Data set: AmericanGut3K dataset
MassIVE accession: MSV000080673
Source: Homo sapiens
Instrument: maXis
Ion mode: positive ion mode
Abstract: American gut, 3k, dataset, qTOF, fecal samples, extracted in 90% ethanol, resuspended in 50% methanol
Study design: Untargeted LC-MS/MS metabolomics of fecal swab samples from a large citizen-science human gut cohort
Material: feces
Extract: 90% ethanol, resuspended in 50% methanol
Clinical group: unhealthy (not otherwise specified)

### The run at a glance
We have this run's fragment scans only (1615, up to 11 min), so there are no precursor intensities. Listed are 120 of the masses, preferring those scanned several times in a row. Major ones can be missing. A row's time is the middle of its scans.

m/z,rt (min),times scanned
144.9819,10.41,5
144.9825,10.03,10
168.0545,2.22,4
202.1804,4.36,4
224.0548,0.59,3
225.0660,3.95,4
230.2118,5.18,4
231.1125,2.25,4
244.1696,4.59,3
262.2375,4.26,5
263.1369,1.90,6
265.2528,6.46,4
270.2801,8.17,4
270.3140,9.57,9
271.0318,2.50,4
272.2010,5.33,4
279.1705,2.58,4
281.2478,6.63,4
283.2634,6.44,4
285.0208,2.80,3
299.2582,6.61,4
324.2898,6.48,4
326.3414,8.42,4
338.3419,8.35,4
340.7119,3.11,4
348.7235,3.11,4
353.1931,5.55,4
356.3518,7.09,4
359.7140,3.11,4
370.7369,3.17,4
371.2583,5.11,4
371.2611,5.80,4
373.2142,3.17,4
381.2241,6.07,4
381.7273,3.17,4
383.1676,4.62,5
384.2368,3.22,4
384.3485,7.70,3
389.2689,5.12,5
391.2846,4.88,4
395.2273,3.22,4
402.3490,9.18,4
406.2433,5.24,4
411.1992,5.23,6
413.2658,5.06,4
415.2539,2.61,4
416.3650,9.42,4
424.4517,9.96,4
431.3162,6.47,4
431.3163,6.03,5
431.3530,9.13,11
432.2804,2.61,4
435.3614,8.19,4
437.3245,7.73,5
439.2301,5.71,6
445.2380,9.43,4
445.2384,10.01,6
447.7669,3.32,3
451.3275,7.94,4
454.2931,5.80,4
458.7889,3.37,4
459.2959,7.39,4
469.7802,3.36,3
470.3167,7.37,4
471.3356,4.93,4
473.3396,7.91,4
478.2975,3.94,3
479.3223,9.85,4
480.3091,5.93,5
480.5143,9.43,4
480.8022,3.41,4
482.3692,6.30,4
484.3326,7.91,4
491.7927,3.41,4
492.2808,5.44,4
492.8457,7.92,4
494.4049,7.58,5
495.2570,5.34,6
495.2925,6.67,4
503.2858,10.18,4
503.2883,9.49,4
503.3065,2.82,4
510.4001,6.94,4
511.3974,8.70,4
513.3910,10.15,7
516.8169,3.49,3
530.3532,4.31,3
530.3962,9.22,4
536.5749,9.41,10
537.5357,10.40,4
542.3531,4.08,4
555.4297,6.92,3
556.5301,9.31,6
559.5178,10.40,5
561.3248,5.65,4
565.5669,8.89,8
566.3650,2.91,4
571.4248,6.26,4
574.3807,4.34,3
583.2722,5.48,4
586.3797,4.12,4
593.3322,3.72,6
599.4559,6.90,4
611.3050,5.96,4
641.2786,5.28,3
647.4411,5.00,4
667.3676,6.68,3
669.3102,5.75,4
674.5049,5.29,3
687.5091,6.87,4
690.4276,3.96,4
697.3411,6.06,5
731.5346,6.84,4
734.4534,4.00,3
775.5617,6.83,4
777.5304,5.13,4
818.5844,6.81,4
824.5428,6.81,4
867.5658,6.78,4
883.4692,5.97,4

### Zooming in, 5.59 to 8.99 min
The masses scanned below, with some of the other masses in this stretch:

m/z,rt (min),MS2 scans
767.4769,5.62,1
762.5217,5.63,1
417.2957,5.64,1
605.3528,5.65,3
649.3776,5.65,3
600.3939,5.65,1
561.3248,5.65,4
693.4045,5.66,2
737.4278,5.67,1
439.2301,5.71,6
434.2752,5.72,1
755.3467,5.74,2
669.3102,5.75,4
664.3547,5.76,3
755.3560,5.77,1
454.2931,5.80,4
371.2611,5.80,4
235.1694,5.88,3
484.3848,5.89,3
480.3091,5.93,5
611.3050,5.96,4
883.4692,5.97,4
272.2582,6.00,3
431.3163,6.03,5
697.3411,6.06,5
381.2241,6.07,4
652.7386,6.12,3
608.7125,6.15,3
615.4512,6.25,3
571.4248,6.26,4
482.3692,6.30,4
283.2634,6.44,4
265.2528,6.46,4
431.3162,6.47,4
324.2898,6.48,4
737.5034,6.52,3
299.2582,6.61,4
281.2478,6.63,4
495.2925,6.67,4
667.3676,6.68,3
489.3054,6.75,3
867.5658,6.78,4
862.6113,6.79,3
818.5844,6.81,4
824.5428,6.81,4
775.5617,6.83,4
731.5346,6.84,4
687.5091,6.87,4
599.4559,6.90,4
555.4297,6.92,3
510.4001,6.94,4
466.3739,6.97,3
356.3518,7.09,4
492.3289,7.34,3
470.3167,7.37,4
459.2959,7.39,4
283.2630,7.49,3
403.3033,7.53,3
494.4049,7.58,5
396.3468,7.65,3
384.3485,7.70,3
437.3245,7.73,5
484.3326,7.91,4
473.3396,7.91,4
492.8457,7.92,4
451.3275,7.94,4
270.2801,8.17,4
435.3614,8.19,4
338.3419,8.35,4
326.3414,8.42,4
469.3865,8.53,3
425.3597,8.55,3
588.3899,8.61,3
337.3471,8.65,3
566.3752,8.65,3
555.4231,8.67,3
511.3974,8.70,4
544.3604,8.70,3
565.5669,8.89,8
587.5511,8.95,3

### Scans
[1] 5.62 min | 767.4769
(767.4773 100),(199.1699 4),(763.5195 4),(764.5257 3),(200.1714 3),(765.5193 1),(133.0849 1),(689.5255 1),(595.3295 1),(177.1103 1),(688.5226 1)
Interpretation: [M+Na]+ of C36H72O15; best candidate, uncertain: CCCCCCCCCC(=O)OCCOCCOCCOCCOCCOCCOCCOCCOCCOCCOCCOCCOCCO.

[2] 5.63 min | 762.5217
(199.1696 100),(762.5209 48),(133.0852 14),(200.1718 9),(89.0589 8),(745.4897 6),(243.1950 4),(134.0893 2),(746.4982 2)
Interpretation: Comes out with scan 1, and together they fit one molecule, C36H72O15, as [M+Na]+ there and [M+NH4]+ here. Likely CCCCCCCCCC(=O)OCCOCCOCCOCCOCCOCCOCCOCCOCCOCCOCCOCCOCCO (C36H72O15, [M+NH4]+). Likely class: Fatty Acyls.
Peak formulas, by exact mass: m/z 89.0589 C4H9O2+ (*CCOCCO) | m/z 133.0852 C6H13O3+ (*CCOCCOCCO) | m/z 199.1696 C12H23O2+ (*CCOC(=O)CCCCCCCCC) | m/z 745.4897 C36H73O15+ (NH3 lost) | m/z 762.5209 precursor
Structure candidates for C36H72O15 [M+NH4]+, most likely first: CCCCCCCCCC(=O)OCCOCCOCCOCCOCCOCCOCCOCCOCCOCCOCCOCCOCCO, p=0.73 | something else, p=0.27

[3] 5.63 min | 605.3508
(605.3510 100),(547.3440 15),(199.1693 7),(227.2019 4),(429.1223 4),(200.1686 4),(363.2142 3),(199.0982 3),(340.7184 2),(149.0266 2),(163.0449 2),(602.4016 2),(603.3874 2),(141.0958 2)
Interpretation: Ion formula C28H54NaO12+; adduct and structure open. This scan alone may not settle the call.

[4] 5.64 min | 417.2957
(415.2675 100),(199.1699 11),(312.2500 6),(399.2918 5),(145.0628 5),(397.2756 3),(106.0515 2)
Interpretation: Ion formula probably C21H41N2O6+. This scan alone may not settle the call. Some main peaks are unassigned, so the spectrum may be mixed.

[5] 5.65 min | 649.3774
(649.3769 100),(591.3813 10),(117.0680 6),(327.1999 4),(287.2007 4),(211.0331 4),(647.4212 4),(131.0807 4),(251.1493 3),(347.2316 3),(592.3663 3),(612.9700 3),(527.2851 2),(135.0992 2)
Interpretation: Ion formula probably C30H58NaO13+. This scan alone may not settle the call.

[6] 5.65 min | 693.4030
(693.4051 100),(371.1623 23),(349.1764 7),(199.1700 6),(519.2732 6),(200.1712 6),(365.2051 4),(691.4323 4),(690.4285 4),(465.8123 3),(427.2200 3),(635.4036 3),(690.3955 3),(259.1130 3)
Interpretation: Ion formula probably C32H62NaO14+. This ion alone may not settle the call.

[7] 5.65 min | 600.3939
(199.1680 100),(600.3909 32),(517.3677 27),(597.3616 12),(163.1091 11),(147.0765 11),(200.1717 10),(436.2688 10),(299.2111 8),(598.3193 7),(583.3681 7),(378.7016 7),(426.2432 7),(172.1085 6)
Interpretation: Ion formula probably C28H58NO12+. This scan alone may not settle the call.
Peak formulas, by exact mass: m/z 199.1680 C12H23O2+ | m/z 583.3681 C28H55O12+ (NH3 lost) | m/z 600.3909 precursor

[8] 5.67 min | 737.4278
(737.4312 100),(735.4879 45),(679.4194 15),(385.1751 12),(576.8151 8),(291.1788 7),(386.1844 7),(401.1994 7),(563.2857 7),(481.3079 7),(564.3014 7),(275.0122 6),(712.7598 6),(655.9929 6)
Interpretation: Ion formula C34H66NaO15+; adduct and structure open. This ion alone may not settle the call.

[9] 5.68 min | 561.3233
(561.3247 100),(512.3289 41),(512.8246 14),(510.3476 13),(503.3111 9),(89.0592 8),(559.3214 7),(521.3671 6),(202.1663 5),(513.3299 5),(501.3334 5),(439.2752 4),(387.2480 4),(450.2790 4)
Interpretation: Ion formula C26H50NaO11+; adduct and structure open. This scan alone may not settle the call.

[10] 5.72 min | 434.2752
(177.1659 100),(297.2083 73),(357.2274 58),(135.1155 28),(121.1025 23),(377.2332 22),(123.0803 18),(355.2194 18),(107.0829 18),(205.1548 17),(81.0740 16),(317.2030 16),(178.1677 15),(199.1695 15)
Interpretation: Ion formula probably C21H40NO8+.

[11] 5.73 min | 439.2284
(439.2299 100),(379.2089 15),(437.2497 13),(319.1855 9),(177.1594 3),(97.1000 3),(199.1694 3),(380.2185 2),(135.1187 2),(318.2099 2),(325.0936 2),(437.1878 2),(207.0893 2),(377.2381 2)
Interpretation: Ion formula C21H36NaO8+; adduct and structure open. This scan alone may not settle the call.
Peak formulas, by exact mass: m/z 97.1000 C7H13+ | m/z 199.1694 C12H23O2+ | m/z 319.1855 C17H28NaO4+ | m/z 379.2089 C19H32NaO6+ (C2H4O2 lost) | m/z 439.2299 precursor

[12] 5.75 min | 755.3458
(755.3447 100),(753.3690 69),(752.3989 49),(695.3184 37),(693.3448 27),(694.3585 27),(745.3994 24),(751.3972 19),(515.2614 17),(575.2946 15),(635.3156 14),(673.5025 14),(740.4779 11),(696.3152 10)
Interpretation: Ion formula probably C35H56NaO16+. This ion alone may not settle the call.

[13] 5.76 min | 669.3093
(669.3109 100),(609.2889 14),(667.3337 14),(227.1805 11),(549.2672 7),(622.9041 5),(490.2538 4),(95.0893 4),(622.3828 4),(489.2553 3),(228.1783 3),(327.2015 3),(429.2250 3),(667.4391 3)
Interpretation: Ion formula probably C31H50NaO14+.

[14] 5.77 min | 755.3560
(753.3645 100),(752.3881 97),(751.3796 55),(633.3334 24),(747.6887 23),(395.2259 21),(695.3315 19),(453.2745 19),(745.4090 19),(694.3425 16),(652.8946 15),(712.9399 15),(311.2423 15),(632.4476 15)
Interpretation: Losses from the precursor: C2H4O2 to 695.3315.

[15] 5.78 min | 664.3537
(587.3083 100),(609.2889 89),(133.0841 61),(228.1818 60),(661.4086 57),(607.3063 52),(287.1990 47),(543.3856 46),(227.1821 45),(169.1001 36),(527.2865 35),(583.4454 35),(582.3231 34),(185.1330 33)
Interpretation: Ion formula probably C39H46N5O5+. This scan alone may not settle the call.
Peak formulas, by exact mass: m/z 169.1001 C13H13+ | m/z 185.1330 C14H17+ | m/z 228.1818 C10H22N5O+ | m/z 287.1990 C19H27O2+ | m/z 527.2865 C33H39N2O4+ | m/z 587.3083 C33H41N5O5+• | m/z 607.3063 C37H41N3O5+•

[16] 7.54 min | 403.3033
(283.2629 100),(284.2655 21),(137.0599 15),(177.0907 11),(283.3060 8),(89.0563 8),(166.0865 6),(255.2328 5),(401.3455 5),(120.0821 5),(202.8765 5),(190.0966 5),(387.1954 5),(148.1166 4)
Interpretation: Tentatively 2-[2-(2-hexadecanoyloxyethoxy)ethoxy]acetic acid, CCCCCCCCCCCCCCCC(=O)OCCOCCOCC(=O)O or a related isomer (C22H42O6, [M+H]+). This scan alone may not settle the call.
Peak formulas, by exact mass: m/z 137.0599 C8H9O2+ | m/z 177.0907 C11H13O2+ | m/z 255.2328 C16H31O2+ | m/z 283.2629 C18H35O2+

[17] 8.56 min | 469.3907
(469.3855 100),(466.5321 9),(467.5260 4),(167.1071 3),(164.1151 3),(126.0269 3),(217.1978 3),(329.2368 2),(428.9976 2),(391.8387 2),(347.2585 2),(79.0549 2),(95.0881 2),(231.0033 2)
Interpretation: By mass alone: 167.1071 C10H15O2+, 79.0549 C6H7+.

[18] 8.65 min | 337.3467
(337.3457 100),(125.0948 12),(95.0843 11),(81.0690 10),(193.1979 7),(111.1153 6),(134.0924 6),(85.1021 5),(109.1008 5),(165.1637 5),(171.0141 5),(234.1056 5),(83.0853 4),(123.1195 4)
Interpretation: Ion formula probably C23H45O+. This scan alone may not settle the call.

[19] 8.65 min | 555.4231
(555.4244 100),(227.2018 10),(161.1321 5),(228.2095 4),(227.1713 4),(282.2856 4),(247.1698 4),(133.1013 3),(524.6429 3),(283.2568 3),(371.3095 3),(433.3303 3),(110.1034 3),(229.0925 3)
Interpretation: Ion formula C30H60NaO7+; adduct and structure open. This scan alone may not settle the call.

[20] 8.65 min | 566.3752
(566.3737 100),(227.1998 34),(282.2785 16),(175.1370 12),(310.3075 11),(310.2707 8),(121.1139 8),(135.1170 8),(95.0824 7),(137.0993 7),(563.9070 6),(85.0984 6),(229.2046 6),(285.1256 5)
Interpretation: By mass alone: 135.1170 C10H15+.

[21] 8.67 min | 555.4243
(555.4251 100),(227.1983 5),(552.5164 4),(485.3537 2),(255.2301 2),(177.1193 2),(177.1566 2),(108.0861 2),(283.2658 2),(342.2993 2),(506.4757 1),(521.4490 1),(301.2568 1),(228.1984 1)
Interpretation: Ion formula C30H60NaO7+; adduct and structure open. This scan alone may not settle the call.

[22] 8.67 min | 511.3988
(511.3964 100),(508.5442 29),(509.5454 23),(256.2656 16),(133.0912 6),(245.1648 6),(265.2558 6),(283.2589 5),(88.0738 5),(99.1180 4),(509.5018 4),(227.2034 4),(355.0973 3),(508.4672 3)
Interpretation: Ion formula probably C28H56NaO6+. This scan alone may not settle the call.

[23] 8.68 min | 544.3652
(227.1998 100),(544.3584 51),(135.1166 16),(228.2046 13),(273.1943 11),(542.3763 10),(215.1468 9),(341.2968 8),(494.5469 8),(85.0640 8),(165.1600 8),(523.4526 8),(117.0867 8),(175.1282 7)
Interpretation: By mass alone: 135.1166 C10H15+.

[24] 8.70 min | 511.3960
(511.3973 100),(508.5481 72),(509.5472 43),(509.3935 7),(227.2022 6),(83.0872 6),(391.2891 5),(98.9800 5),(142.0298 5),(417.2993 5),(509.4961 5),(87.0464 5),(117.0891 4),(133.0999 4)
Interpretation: Ion formula probably C28H56NaO6+. This scan alone may not settle the call. Some main peaks are unassigned, so the spectrum may be mixed.

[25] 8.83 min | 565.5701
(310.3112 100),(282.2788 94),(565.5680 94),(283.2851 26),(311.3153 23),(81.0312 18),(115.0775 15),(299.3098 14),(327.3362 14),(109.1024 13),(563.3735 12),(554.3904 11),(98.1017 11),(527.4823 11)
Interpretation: Tentatively N-[2-(hexadecanoylamino)ethyl]octadecanamide, CCCCCCCCCCCCCCCCCC(=O)NCCNC(=O)CCCCCCCCCCCCCCC or a related isomer (C36H72N2O2, [M+H]+). This scan alone may not settle the call.
Peak formulas, by exact mass: m/z 282.2788 C18H36NO+ | m/z 310.3112 C20H40NO+ | m/z 327.3362 C20H43N2O+ | m/z 565.5680 precursor

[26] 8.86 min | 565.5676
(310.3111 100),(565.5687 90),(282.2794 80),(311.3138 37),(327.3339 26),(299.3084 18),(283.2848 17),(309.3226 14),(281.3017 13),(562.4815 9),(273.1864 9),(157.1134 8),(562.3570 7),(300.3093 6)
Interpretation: Ion formula probably C36H73N2O2+. Likely class: Fatty Acyls.
Peak formulas, by exact mass: m/z 282.2794 C18H36NO+ | m/z 310.3111 C20H40NO+ | m/z 565.5687 precursor
Structure candidates for C36H72N2O2 [M+H]+, most likely first: N-[4-(hexadecanoylamino)butyl]hexadecanamide, CCCCCCCCCCCCCCCC(=O)NCCCCNC(=O)CCCCCCCCCCCCCCC, p=0.19 | N-[2-(hexadecanoylamino)ethyl]octadecanamide, CCCCCCCCCCCCCCCCCC(=O)NCCNC(=O)CCCCCCCCCCCCCCC, p=0.14 | something else, p=0.67

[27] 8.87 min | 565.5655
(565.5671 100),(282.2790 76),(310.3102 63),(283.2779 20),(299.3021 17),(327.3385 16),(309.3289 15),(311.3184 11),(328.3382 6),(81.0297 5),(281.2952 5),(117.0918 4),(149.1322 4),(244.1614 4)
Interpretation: Tentatively N-[2-(hexadecanoylamino)ethyl]octadecanamide, CCCCCCCCCCCCCCCCCC(=O)NCCNC(=O)CCCCCCCCCCCCCCC or a related isomer (C36H72N2O2, [M+H]+). This scan alone may not settle the call.
Peak formulas, by exact mass: m/z 117.0918 C6H13O2+ | m/z 149.1322 C11H17+ | m/z 281.2952 C18H37N2+ | m/z 282.2790 C18H36NO+ | m/z 310.3102 C20H40NO+ | m/z 565.5671 precursor

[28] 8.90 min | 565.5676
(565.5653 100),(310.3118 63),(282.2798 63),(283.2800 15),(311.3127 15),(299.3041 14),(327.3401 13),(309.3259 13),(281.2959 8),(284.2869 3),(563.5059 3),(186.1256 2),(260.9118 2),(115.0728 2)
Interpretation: Likely N-[2-(hexadecanoylamino)ethyl]octadecanamide, CCCCCCCCCCCCCCCCCC(=O)NCCNC(=O)CCCCCCCCCCCCCCC or a close isomer (C36H72N2O2, [M+H]+). Likely class: Fatty Acyls. This scan alone may not settle the call.
Peak formulas, by exact mass: m/z 281.2959 C18H37N2+ | m/z 282.2798 C18H36NO+ | m/z 299.3041 C18H39N2O+ | m/z 309.3259 C20H41N2+ | m/z 310.3118 C20H40NO+ | m/z 565.5653 precursor

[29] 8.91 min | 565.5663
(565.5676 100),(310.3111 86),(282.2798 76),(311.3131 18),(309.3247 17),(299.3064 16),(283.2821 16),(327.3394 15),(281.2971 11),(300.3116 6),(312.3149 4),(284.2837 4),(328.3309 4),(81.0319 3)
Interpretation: Likely N-[2-(hexadecanoylamino)ethyl]octadecanamide, CCCCCCCCCCCCCCCCCC(=O)NCCNC(=O)CCCCCCCCCCCCCCC or a close isomer (C36H72N2O2, [M+H]+).
Peak formulas, by exact mass: m/z 282.2798 C18H36NO+ | m/z 299.3064 C18H39N2O+ | m/z 309.3247 C20H41N2+ | m/z 310.3111 C20H40NO+ | m/z 565.5676 precursor

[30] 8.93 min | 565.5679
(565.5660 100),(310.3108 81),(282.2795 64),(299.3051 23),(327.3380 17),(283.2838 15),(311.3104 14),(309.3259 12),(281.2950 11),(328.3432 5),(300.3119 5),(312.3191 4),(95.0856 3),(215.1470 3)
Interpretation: Likely N-[2-(hexadecanoylamino)ethyl]octadecanamide, CCCCCCCCCCCCCCCCCC(=O)NCCNC(=O)CCCCCCCCCCCCCCC or a close isomer (C36H72N2O2, [M+H]+).
Peak formulas, by exact mass: m/z 281.2950 C18H37N2+ | m/z 282.2795 C18H36NO+ | m/z 299.3051 C18H39N2O+ | m/z 309.3259 C20H41N2+ | m/z 310.3108 C20H40NO+ | m/z 327.3380 C20H43N2O+ | m/z 565.5660 precursor

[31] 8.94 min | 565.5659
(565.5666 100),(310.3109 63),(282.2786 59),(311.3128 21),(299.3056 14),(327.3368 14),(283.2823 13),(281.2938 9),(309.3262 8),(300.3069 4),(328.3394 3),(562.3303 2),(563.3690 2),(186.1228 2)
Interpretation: Likely N-[2-(hexadecanoylamino)ethyl]octadecanamide, CCCCCCCCCCCCCCCCCC(=O)NCCNC(=O)CCCCCCCCCCCCCCC or a close isomer (C36H72N2O2, [M+H]+). Likely class: Fatty Acyls.
Peak formulas, by exact mass: m/z 281.2938 C18H37N2+ | m/z 282.2786 C18H36NO+ | m/z 299.3056 C18H39N2O+ | m/z 309.3262 C20H41N2+ | m/z 310.3109 C20H40NO+ | m/z 327.3368 C20H43N2O+ | m/z 565.5666 precursor

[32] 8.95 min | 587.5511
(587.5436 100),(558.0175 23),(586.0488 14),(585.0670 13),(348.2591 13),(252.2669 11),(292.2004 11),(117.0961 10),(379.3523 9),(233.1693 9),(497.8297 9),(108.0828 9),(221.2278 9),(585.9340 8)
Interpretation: Comes out with scan 28, and together they fit one molecule, C36H72N2O2, as [M+H]+ there and [M+Na]+ here. The ion is then C36H72N2NaO2+.

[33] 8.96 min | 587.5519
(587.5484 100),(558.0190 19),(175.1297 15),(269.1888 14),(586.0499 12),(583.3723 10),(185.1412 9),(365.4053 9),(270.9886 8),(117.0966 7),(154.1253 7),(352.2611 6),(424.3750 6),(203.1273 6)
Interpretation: Elutes with scan 28, and together they fit one molecule, C36H72N2O2, as [M+H]+ there and [M+Na]+ here. The ion is then C36H72N2NaO2+.

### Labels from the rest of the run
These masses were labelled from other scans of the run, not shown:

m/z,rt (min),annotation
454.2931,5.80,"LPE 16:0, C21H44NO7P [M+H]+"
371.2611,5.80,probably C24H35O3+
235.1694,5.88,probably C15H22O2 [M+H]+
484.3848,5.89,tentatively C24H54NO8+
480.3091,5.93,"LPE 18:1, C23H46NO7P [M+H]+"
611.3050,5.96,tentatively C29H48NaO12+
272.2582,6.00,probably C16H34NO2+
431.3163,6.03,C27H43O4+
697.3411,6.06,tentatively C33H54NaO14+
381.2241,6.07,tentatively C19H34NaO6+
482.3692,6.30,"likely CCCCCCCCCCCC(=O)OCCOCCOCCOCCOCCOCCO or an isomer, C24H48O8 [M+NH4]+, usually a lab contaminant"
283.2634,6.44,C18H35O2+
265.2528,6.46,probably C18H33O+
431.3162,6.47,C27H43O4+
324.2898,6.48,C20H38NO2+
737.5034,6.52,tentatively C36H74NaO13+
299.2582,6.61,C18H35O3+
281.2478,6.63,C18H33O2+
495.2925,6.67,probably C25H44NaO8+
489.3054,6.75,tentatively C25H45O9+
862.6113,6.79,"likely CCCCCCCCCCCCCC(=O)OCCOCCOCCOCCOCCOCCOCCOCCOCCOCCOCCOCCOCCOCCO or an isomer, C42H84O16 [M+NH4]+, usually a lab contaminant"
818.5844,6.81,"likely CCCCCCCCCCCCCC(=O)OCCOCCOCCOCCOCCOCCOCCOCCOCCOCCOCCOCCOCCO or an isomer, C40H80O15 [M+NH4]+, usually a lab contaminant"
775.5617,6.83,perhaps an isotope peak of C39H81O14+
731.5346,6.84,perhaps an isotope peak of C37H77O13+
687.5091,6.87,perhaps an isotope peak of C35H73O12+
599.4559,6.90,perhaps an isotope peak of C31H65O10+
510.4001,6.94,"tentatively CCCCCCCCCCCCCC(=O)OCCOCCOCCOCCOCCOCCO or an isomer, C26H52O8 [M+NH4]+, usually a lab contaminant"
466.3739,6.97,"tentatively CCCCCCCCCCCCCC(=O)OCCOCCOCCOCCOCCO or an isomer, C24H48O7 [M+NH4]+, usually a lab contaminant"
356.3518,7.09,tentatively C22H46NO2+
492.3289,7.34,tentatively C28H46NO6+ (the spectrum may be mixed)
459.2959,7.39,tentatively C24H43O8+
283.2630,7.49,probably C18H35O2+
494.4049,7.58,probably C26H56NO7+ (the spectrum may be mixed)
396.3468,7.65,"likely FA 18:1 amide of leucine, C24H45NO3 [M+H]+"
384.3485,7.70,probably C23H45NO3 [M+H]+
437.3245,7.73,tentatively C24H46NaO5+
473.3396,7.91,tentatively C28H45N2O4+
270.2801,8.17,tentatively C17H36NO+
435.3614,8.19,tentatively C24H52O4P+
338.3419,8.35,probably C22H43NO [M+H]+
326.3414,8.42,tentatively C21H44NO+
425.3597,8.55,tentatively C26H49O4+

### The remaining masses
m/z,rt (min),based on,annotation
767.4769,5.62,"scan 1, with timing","probably [M+Na]+ of the molecule that gives 762.5217 (C36H72O15), usually a lab contaminant"
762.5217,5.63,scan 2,"likely CCCCCCCCCC(=O)OCCOCCOCCOCCOCCOCCOCCOCCOCCOCCOCCOCCOCCO, C36H72O15 [M+NH4]+, usually a lab contaminant"
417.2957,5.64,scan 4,tentatively C21H41N2O6+ (the spectrum may be mixed)
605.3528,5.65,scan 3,"probably C28H54NaO12+, in a PEG-type series, so probably a contaminant"
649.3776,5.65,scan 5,"tentatively C30H58NaO13+, in a PEG-type series, so probably a contaminant"
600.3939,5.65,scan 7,tentatively C28H58NO12+
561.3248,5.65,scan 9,"probably C26H50NaO11+, in a PEG-type series, so probably a contaminant"
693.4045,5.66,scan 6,"tentatively C32H62NaO14+, in a PEG-type series, so probably a contaminant"
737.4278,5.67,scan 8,"probably C34H66NaO15+, in a PEG-type series, so probably a contaminant"
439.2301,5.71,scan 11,probably C21H36NaO8+
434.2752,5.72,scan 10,tentatively C21H40NO8+
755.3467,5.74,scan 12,tentatively C35H56NaO16+
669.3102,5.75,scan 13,tentatively C31H50NaO14+
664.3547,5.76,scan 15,tentatively C39H46N5O5+
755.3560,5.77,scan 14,not assigned
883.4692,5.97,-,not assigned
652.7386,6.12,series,"probably an ethoxylated polymer, in a series 44.026 Da apart in neutral mass"
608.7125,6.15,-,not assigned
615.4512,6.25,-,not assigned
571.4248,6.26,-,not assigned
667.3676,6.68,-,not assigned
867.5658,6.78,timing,"probably [M+Na]+ of the molecule that gives 862.6113 (C42H84O16), usually a lab contaminant"
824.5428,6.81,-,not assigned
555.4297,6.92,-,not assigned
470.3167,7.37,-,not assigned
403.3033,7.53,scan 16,"tentatively 2-[2-(2-hexadecanoyloxyethoxy)ethoxy]acetic acid or an isomer, C22H42O6 [M+H]+, usually a lab contaminant"
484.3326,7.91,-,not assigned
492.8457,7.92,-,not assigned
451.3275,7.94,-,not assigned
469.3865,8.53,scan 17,not assigned
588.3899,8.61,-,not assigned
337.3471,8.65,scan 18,tentatively C23H45O+
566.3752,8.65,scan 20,not assigned
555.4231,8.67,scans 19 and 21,probably C30H60NaO7+
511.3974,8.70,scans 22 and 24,tentatively C28H56NaO6+
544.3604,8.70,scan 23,not assigned
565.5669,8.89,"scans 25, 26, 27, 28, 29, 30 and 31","likely N-[2-(hexadecanoylamino)ethyl]octadecanamide or an isomer, C36H72N2O2 [M+H]+, usually a lab contaminant"
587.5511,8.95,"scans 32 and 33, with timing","probably [M+Na]+ of the molecule that gives 565.5669 (likely N-[2-(hexadecanoylamino)ethyl]octadecanamide or an isomer), usually a lab contaminant"

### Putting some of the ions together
- At 5.63 min, 2 masses probably come from one molecule, likely CCCCCCCCCC(=O)OCCOCCOCCOCCOCCOCCOCCOCCOCCOCCOCCOCCOCCO (C36H72O15), usually a lab contaminant: 762.5217 [M+NH4]+ and 767.4769 [M+Na]+.
- At 6.79 min, 2 masses probably come from one molecule, likely CCCCCCCCCCCCCC(=O)OCCOCCOCCOCCOCCOCCOCCOCCOCCOCCOCCOCCOCCOCCO or an isomer (C42H84O16), usually a lab contaminant: 862.6113 [M+NH4]+ and 867.5658 [M+Na]+.
- At 8.89 min, 2 masses probably come from one molecule, likely N-[2-(hexadecanoylamino)ethyl]octadecanamide or an isomer (C36H72N2O2), usually a lab contaminant: 565.5669 [M+H]+ and 587.5511 [M+Na]+.